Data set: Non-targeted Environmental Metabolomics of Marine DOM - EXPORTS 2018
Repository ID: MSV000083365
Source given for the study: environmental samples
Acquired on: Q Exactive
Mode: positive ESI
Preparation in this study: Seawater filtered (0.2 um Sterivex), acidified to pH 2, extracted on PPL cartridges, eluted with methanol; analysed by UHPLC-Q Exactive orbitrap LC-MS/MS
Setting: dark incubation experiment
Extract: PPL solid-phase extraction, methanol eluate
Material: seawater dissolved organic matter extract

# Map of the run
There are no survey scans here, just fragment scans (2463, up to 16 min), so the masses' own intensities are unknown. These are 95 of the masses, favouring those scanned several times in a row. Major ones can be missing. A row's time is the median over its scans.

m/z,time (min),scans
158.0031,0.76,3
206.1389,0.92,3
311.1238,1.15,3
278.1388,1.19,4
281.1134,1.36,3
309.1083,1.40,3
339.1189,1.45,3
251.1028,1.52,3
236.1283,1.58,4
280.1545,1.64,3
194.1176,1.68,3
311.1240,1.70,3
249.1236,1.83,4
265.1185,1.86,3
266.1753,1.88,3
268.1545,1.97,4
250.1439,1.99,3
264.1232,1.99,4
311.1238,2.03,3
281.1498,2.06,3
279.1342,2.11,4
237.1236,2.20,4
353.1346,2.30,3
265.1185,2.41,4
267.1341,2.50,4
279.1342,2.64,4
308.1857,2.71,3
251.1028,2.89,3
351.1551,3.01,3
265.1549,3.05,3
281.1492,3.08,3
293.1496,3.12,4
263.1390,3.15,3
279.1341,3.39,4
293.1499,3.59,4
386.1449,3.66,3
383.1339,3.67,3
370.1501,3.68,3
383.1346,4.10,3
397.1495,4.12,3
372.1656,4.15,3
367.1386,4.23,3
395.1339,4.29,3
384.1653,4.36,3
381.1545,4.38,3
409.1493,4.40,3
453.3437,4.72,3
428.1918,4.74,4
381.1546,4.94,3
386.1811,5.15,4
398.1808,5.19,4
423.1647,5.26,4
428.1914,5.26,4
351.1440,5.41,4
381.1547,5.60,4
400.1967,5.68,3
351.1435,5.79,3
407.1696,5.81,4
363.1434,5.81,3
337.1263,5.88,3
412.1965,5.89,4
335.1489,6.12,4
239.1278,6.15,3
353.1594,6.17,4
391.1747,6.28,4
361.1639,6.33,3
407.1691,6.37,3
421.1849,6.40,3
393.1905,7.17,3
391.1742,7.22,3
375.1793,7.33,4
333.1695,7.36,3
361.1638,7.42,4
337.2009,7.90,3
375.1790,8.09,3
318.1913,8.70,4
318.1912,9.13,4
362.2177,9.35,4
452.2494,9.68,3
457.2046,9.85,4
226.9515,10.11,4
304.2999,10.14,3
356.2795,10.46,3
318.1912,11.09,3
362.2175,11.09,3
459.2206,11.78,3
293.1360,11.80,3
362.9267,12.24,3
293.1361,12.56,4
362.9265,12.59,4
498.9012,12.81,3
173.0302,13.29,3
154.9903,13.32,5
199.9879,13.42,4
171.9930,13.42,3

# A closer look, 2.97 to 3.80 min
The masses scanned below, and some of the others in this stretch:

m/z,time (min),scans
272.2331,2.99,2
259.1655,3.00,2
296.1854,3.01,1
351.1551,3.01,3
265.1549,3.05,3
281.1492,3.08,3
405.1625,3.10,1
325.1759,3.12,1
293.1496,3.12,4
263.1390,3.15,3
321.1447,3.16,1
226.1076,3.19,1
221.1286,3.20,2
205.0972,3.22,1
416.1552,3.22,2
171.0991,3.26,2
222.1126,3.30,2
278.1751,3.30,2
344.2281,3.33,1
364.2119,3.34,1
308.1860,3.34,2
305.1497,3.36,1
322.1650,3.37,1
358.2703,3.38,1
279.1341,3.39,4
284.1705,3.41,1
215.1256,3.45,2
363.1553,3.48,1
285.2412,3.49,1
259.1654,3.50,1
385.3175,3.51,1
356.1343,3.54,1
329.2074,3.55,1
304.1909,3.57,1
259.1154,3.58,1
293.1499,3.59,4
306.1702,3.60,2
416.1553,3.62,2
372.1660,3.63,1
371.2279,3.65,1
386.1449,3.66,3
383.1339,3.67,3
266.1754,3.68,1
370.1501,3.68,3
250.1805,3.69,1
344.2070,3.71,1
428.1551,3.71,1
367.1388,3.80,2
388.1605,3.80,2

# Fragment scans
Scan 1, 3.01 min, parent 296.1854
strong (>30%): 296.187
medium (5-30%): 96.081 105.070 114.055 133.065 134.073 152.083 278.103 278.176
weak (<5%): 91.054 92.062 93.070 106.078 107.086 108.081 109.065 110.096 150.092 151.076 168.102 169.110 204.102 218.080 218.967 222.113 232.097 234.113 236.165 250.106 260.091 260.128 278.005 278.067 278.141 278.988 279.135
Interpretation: Ion formula C16H26NO4+; adduct and structure open.
Peak assignments:
- 296.187: C16H26NO4+ (precursor)
- 278.176: C16H24NO3+ (H2O lost)
- 236.165: C14H22NO2+ (C2H4O2 lost)
- 234.113: C13H16NO3+
- 222.113: C12H16NO3+ (C4H10O lost)
- 168.102: C9H14NO2+
- 152.083: C9H12O2+•
- 151.076: C9H11O2+
- 150.092: C9H12NO+
- 134.073: C9H10O+•
- 133.065: C9H9O+
- 114.055: C5H8NO2+
- 110.096: C7H12N+
- 109.065: C7H9O+
- 108.081: C7H10N+
- 107.086: C8H11+
- 106.078: C8H10+•
- 105.070: C8H9+
- 96.081: C6H10N+
- 93.070: C7H9+
- 92.062: C7H8+•
- 91.054: C7H7+

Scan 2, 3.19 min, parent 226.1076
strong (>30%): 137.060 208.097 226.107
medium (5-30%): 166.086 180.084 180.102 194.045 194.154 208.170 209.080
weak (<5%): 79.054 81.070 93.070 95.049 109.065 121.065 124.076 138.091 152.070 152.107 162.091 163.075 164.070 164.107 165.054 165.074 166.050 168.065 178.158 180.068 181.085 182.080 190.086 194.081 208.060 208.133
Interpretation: C11H16NO4+; most likely C11H15NO4 as [M+H]+. No structure assigned.
Peak assignments:
- 226.107: C11H16NO4+ (precursor)
- 209.080: C11H13O4+ (NH3 lost)
- 208.097: C11H14NO3+ (H2O lost)
- 194.081: C10H12NO3+ (CH4O lost)
- 190.086: C11H12NO2+ (2 H2O lost)
- 180.102: C10H14NO2+ (CH2O2 lost)
- 166.086: C9H12NO2+ (C2H4O2 lost)
- 166.050: C8H8NO3+ (C3H8O lost)
- 165.054: C9H9O3+ (C2H7NO lost)
- 162.091: C10H12NO+ (CH2O2 + H2O lost)
- 138.091: C8H12NO+ (C3H4O3 lost)
- 137.060: C8H9O2+ (C3H7NO2 lost)
- 124.076: C7H10NO+
- 109.065: C7H9O+
- 95.049: C6H7O+
- 81.070: C6H9+

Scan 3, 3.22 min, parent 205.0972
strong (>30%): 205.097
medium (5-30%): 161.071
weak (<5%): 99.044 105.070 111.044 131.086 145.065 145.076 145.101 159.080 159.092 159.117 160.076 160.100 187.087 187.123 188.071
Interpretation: Ion formula C11H13N2O2+; adduct and structure open.
Peak assignments:
- 205.097: C11H13N2O2+ (precursor)
- 188.071: C11H10NO2+ (NH3 lost)
- 187.087: C11H11N2O+ (H2O lost)
- 161.071: C9H9N2O+ (C2H4O lost)
- 160.076: C10H10NO+ (CH3NO lost)
- 159.092: C10H11N2+ (CH2O2 lost)
- 145.076: C9H9N2+ (C2H4O2 lost)
- 145.065: C10H9O+ (CH4N2O lost)
- 131.086: C10H11+ (CH2N2O2 lost)
- 105.070: C8H9+
- 99.044: C5H7O2+

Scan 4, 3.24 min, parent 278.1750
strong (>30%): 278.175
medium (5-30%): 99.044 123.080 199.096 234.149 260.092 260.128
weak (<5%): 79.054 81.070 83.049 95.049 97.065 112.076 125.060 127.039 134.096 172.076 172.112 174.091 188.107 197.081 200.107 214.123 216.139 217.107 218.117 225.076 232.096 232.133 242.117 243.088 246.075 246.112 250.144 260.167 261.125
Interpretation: Ion formula probably C16H24NO3+. This scan alone may not settle the call.

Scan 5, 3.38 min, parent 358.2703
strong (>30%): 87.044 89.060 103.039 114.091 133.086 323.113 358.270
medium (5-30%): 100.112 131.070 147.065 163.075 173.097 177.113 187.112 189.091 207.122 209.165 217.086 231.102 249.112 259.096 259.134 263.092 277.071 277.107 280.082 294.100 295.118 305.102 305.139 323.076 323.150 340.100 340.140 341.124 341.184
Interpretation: C18H36N3O4+; most likely C18H35N3O4 as [M+H]+. No structure assigned.
Ranked candidates for C18H35N3O4 [M+H]+:
- 6-[6-(6-aminohexanoylamino)hexanoylamino]hexanoic acid, NCCCCCC(=O)NCCCCCC(=O)NCCCCCC(=O)O 0.27
- none of these 0.73
Peak assignments:
- 358.270: C18H36N3O4+ (precursor)
- 209.165: C12H21N2O+
- 189.091: C12H13O2+
- 187.112: C13H15O+
- 173.097: C12H13O+
- 163.075: C10H11O2+
- 147.065: C6H11O4+
- 131.070: C6H11O3+
- 114.091: C6H12NO+
- 103.039: C4H7O3+
- 100.112: C6H14N+
- 87.044: C4H7O2+

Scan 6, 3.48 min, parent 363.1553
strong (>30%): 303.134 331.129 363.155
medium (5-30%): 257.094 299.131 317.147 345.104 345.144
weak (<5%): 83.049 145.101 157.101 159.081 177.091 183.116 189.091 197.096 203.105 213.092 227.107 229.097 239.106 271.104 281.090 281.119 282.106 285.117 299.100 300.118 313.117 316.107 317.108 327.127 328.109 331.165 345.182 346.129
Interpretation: C18H23N2O6+; most likely C18H22N2O6 as [M+H]+. No structure assigned.
Peak assignments:
- 363.155: C18H23N2O6+ (precursor)
- 345.144: C18H21N2O5+ (H2O lost)
- 331.129: C17H19N2O5+ (CH4O lost)
- 303.134: C16H19N2O4+ (C2H4O2 lost)
- 229.097: C13H13N2O2+

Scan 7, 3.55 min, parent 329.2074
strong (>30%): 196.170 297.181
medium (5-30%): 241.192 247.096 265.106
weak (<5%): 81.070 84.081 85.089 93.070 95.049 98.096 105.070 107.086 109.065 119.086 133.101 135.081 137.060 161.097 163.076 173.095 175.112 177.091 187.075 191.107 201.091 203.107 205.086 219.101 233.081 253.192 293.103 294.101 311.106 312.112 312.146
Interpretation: Mass differences fit CH4O to 297.181. Formula candidates: C16H29N2O5+, score 0.42. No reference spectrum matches.

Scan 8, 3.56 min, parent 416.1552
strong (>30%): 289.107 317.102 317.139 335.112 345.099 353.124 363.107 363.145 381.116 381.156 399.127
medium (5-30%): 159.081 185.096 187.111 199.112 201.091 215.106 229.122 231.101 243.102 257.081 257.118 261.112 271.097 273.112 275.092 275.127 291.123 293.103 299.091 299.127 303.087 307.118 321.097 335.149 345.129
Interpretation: C18H26NO10+; most likely C18H22O10 as [M+NH4]+. No structure assigned.
Peak assignments:
- 363.107: C18H19O8+ (2 H2O + NH3 lost)
- 353.124: C17H21O8+ (CH5NO2 lost)
- 335.112: C17H19O7+
- 321.097: C16H17O7+
- 317.102: C17H17O6+
- 307.118: C16H19O6+
- 303.087: C16H15O6+
- 299.091: C17H15O5+
- 293.103: C15H17O6+
- 291.123: C16H19O5+
- 289.107: C16H17O5+
- 275.127: C16H19O4+
- 275.092: C15H15O5+
- 273.112: C16H17O4+
- 271.097: C16H15O4+
- 261.112: C15H17O4+
- 257.081: C15H13O4+
- 243.102: C15H15O3+
- 231.101: C14H15O3+
- 229.122: C15H17O2+
- 215.106: C14H15O2+
- 201.091: C13H13O2+
- 199.112: C14H15O+
- 187.111: C13H15O+
- 185.096: C13H13O+
- 159.081: C11H11O+

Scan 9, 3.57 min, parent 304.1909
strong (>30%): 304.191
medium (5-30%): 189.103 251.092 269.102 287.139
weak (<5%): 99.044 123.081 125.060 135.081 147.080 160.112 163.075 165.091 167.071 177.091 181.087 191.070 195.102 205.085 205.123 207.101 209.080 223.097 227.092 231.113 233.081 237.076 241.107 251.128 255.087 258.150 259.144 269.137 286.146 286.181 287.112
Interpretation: Ion formula probably C18H26NO3+.

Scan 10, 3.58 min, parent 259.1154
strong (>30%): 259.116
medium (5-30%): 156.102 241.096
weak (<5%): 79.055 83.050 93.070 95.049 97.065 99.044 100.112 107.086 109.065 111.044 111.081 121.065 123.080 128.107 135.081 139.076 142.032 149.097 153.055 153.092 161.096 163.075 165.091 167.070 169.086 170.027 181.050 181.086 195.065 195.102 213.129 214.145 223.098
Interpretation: C10H20NaO6+; most likely C10H20O6 as [M+Na]+. No structure assigned. Another ion of the same compound would help confirm this.
Peak assignments:
- 259.116: C10H20NaO6+ (precursor)
- 181.086: C10H13O3+
- 169.086: C9H13O3+
- 167.070: C9H11O3+
- 165.091: C10H13O2+
- 163.075: C10H11O2+
- 153.092: C9H13O2+
- 153.055: C8H9O3+
- 139.076: C8H11O2+
- 135.081: C9H11O+
- 121.065: C8H9O+
- 111.081: C7H11O+
- 111.044: C6H7O2+
- 109.065: C7H9O+
- 107.086: C8H11+
- 99.044: C5H7O2+
- 97.065: C6H9O+
- 95.049: C6H7O+
- 93.070: C7H9+
- 83.050: C5H7O+
- 79.055: C6H7+

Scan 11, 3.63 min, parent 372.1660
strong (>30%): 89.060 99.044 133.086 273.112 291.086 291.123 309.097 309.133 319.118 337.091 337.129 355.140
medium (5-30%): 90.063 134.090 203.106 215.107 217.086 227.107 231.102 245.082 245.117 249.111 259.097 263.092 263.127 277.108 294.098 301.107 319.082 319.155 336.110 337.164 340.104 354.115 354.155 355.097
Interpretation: Mass differences fit NH3 to 355.140, H2O to 354.155, H2O + NH3 to 337.129. Formula candidates: C17H26NO8+, score 0.88. Under C17H26NO8+: assigned product ions: 355.140 C17H23O8+, 354.155 C17H24NO7+, 337.129 C17H21O7+, 319.118 C17H19O6+, 309.133 C16H21O6+, 309.097 C15H17O7+, 301.107 C17H17O5+, 294.098 C14H16NO6+, 291.123 C16H19O5+, 291.086 C15H15O6+, 277.108 C15H17O5+, 273.112 C16H17O4+, 263.127 C15H19O4+, 263.092 C14H15O5+, 259.097 C15H15O4+, 245.117 C15H17O3+, 245.082 C14H13O4+, 231.102 C14H15O3+, 227.107 C15H15O2+, 215.107 C14H15O2+, 203.106 C13H15O2+, 133.086 C6H13O3+, 99.044 C5H7O2+, 89.060 C4H9O2+. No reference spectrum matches.

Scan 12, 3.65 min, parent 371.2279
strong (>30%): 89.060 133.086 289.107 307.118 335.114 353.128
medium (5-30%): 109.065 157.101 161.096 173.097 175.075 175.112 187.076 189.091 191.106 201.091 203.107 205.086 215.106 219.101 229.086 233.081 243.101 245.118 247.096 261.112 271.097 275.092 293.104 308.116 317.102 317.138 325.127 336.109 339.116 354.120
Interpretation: Likely Octaethylene glycol, OCCOCCOCCOCCOCCOCCOCCOCCO or a close isomer (C16H34O9, [M+H]+).

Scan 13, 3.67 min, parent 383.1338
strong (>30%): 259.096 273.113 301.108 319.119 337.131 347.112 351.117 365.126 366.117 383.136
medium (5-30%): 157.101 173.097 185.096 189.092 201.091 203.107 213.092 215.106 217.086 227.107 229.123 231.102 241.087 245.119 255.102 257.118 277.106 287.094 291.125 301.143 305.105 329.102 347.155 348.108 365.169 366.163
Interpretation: Mass differences fit 2 H2O to 347.112, 3 H2O to 329.102, CH2O2 + H2O to 319.119. By mass alone: 157.101 C12H13+. No confident formula. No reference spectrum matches.

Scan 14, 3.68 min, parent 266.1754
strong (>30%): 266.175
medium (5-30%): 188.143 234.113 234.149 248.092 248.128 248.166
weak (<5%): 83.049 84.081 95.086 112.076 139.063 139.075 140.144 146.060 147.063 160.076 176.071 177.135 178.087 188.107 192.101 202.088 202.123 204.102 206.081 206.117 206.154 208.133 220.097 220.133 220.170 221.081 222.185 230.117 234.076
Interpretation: Ion formula probably C15H24NO3+.
Peak assignments:
- 266.175: C15H24NO3+ (precursor)
- 234.149: C14H20NO2+ (CH4O lost)
- 222.185: C14H24NO+ (CO2 lost)
- 220.170: C14H22NO+ (CH2O2 lost)
- 220.133: C13H18NO2+ (C2H6O lost)
- 208.133: C12H18NO2+ (C3H6O lost)
- 206.154: C13H20NO+ (C2H4O2 lost)
- 206.117: C12H16NO2+ (C3H8O lost)
- 204.102: C12H14NO2+
- 202.123: C13H16NO+
- 192.101: C11H14NO2+ (C4H10O lost)
- 188.143: C13H18N+ (C2H6O3 lost)
- 188.107: C12H14NO+
- 178.087: C10H12NO2+ (C5H12O lost)
- 146.060: C9H8NO+
- 140.144: C9H18N+
- 139.075: C8H11O2+
- 139.063: C7H9NO2+•
- 112.076: C6H10NO+
- 95.086: C7H11+
- 84.081: C5H10N+
- 83.049: C5H7O+

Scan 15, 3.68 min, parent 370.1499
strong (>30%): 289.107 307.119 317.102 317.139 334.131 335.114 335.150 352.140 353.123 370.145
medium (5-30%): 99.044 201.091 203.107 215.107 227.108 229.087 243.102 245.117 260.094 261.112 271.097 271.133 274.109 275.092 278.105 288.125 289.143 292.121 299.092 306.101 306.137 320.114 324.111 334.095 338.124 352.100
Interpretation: Mass differences fit NH3 to 353.123, H2O to 352.140, CH4O to 338.124. By mass alone: 99.044 C5H7O2+. No confident formula. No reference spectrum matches.

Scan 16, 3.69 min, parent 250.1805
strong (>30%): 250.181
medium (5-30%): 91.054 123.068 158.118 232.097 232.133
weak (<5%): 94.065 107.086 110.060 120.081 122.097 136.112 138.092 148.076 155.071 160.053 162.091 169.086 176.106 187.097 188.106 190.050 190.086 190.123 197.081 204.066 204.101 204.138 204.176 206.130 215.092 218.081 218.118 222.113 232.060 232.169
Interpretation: Ion formula C15H24NO2+; adduct and structure open.
Ranked candidates for C15H23NO2 [M+H]+:
- 8-(benzylamino)octanoic acid, O=C(O)CCCCCCCNCc1ccccc1 0.27
- 6-(1-phenylpropan-2-ylamino)hexanoic acid, CC(Cc1ccccc1)NCCCCCC(=O)O 0.10
- none of these 0.63
Peak assignments:
- 250.181: C15H24NO2+ (precursor)
- 232.169: C15H22NO+ (H2O lost)
- 204.138: C13H18NO+ (C2H6O lost)
- 190.123: C12H16NO+ (C3H8O lost)
- 176.106: C11H14NO+ (C4H10O lost)
- 162.091: C10H12NO+ (C5H12O lost)
- 158.118: C8H16NO2+ (C7H8 lost)
- 148.076: C9H10NO+
- 138.092: C8H12NO+
- 136.112: C9H14N+
- 122.097: C8H12N+
- 107.086: C8H11+
- 94.065: C6H8N+
- 91.054: C7H7+

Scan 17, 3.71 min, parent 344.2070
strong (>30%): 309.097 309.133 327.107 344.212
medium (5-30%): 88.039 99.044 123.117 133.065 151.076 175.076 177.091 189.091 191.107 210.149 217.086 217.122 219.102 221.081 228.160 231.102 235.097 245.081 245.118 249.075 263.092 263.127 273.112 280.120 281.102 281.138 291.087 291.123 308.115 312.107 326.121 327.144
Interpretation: Reads as calcium adduct ion (CaC12H33N4O3Na+).

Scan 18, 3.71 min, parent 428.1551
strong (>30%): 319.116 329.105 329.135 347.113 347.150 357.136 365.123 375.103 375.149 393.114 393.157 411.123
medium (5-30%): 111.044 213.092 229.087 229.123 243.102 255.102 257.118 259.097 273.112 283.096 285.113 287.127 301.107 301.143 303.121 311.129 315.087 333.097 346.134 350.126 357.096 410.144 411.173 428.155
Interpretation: Ion formula C19H26NO10+; adduct and structure open. This scan alone may not settle the call.

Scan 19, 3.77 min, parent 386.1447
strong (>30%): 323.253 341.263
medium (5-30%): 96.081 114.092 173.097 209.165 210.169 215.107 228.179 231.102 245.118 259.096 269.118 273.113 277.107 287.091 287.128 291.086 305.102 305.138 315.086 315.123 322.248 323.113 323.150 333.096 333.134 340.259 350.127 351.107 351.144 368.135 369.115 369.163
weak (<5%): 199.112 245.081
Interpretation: C17H24NO9+; most likely C17H20O9 as [M+NH4]+. No structure assigned. Some main peaks are unassigned, so the spectrum may be mixed.

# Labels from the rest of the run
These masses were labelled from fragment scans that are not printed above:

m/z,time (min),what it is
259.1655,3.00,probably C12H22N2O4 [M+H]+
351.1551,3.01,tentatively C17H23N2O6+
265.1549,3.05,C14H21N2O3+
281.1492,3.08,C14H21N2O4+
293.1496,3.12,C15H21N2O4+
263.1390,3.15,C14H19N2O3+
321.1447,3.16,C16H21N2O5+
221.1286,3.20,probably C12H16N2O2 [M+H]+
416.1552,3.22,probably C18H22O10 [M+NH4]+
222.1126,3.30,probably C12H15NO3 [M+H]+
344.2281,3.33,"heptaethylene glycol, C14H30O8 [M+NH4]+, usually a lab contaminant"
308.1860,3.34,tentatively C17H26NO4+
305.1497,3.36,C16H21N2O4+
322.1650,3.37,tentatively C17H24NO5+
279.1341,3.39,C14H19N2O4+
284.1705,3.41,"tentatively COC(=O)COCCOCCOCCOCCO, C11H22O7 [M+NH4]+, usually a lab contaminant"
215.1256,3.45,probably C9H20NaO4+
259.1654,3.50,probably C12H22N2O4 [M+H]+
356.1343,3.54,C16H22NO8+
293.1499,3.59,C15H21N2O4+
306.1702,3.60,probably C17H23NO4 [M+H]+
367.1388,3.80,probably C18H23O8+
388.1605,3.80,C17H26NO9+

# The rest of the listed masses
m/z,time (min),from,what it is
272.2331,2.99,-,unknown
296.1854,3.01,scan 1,C16H26NO4+
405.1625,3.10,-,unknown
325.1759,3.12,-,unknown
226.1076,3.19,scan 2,probably C11H15NO4 [M+H]+
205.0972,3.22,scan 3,C11H13N2O2+
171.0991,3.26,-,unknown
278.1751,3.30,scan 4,tentatively C16H24NO3+
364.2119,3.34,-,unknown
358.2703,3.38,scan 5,probably C18H35N3O4 [M+H]+
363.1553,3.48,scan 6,probably C18H22N2O6 [M+H]+
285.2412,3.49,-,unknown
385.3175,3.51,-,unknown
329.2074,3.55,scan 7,unknown
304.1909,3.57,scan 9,tentatively C18H26NO3+
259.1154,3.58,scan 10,probably C10H20O6 [M+Na]+
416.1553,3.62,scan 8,probably C18H22O10 [M+NH4]+
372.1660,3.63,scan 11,unknown
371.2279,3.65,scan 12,"likely Octaethylene glycol or an isomer, C16H34O9 [M+H]+, usually a lab contaminant"
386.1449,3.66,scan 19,probably C17H20O9 [M+NH4]+ (the spectrum may be mixed)
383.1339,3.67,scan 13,unknown
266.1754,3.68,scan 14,tentatively C15H24NO3+
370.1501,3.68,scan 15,unknown
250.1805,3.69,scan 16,C15H24NO2+
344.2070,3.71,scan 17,probably a calcium adduct ion
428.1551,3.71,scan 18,probably C19H26NO10+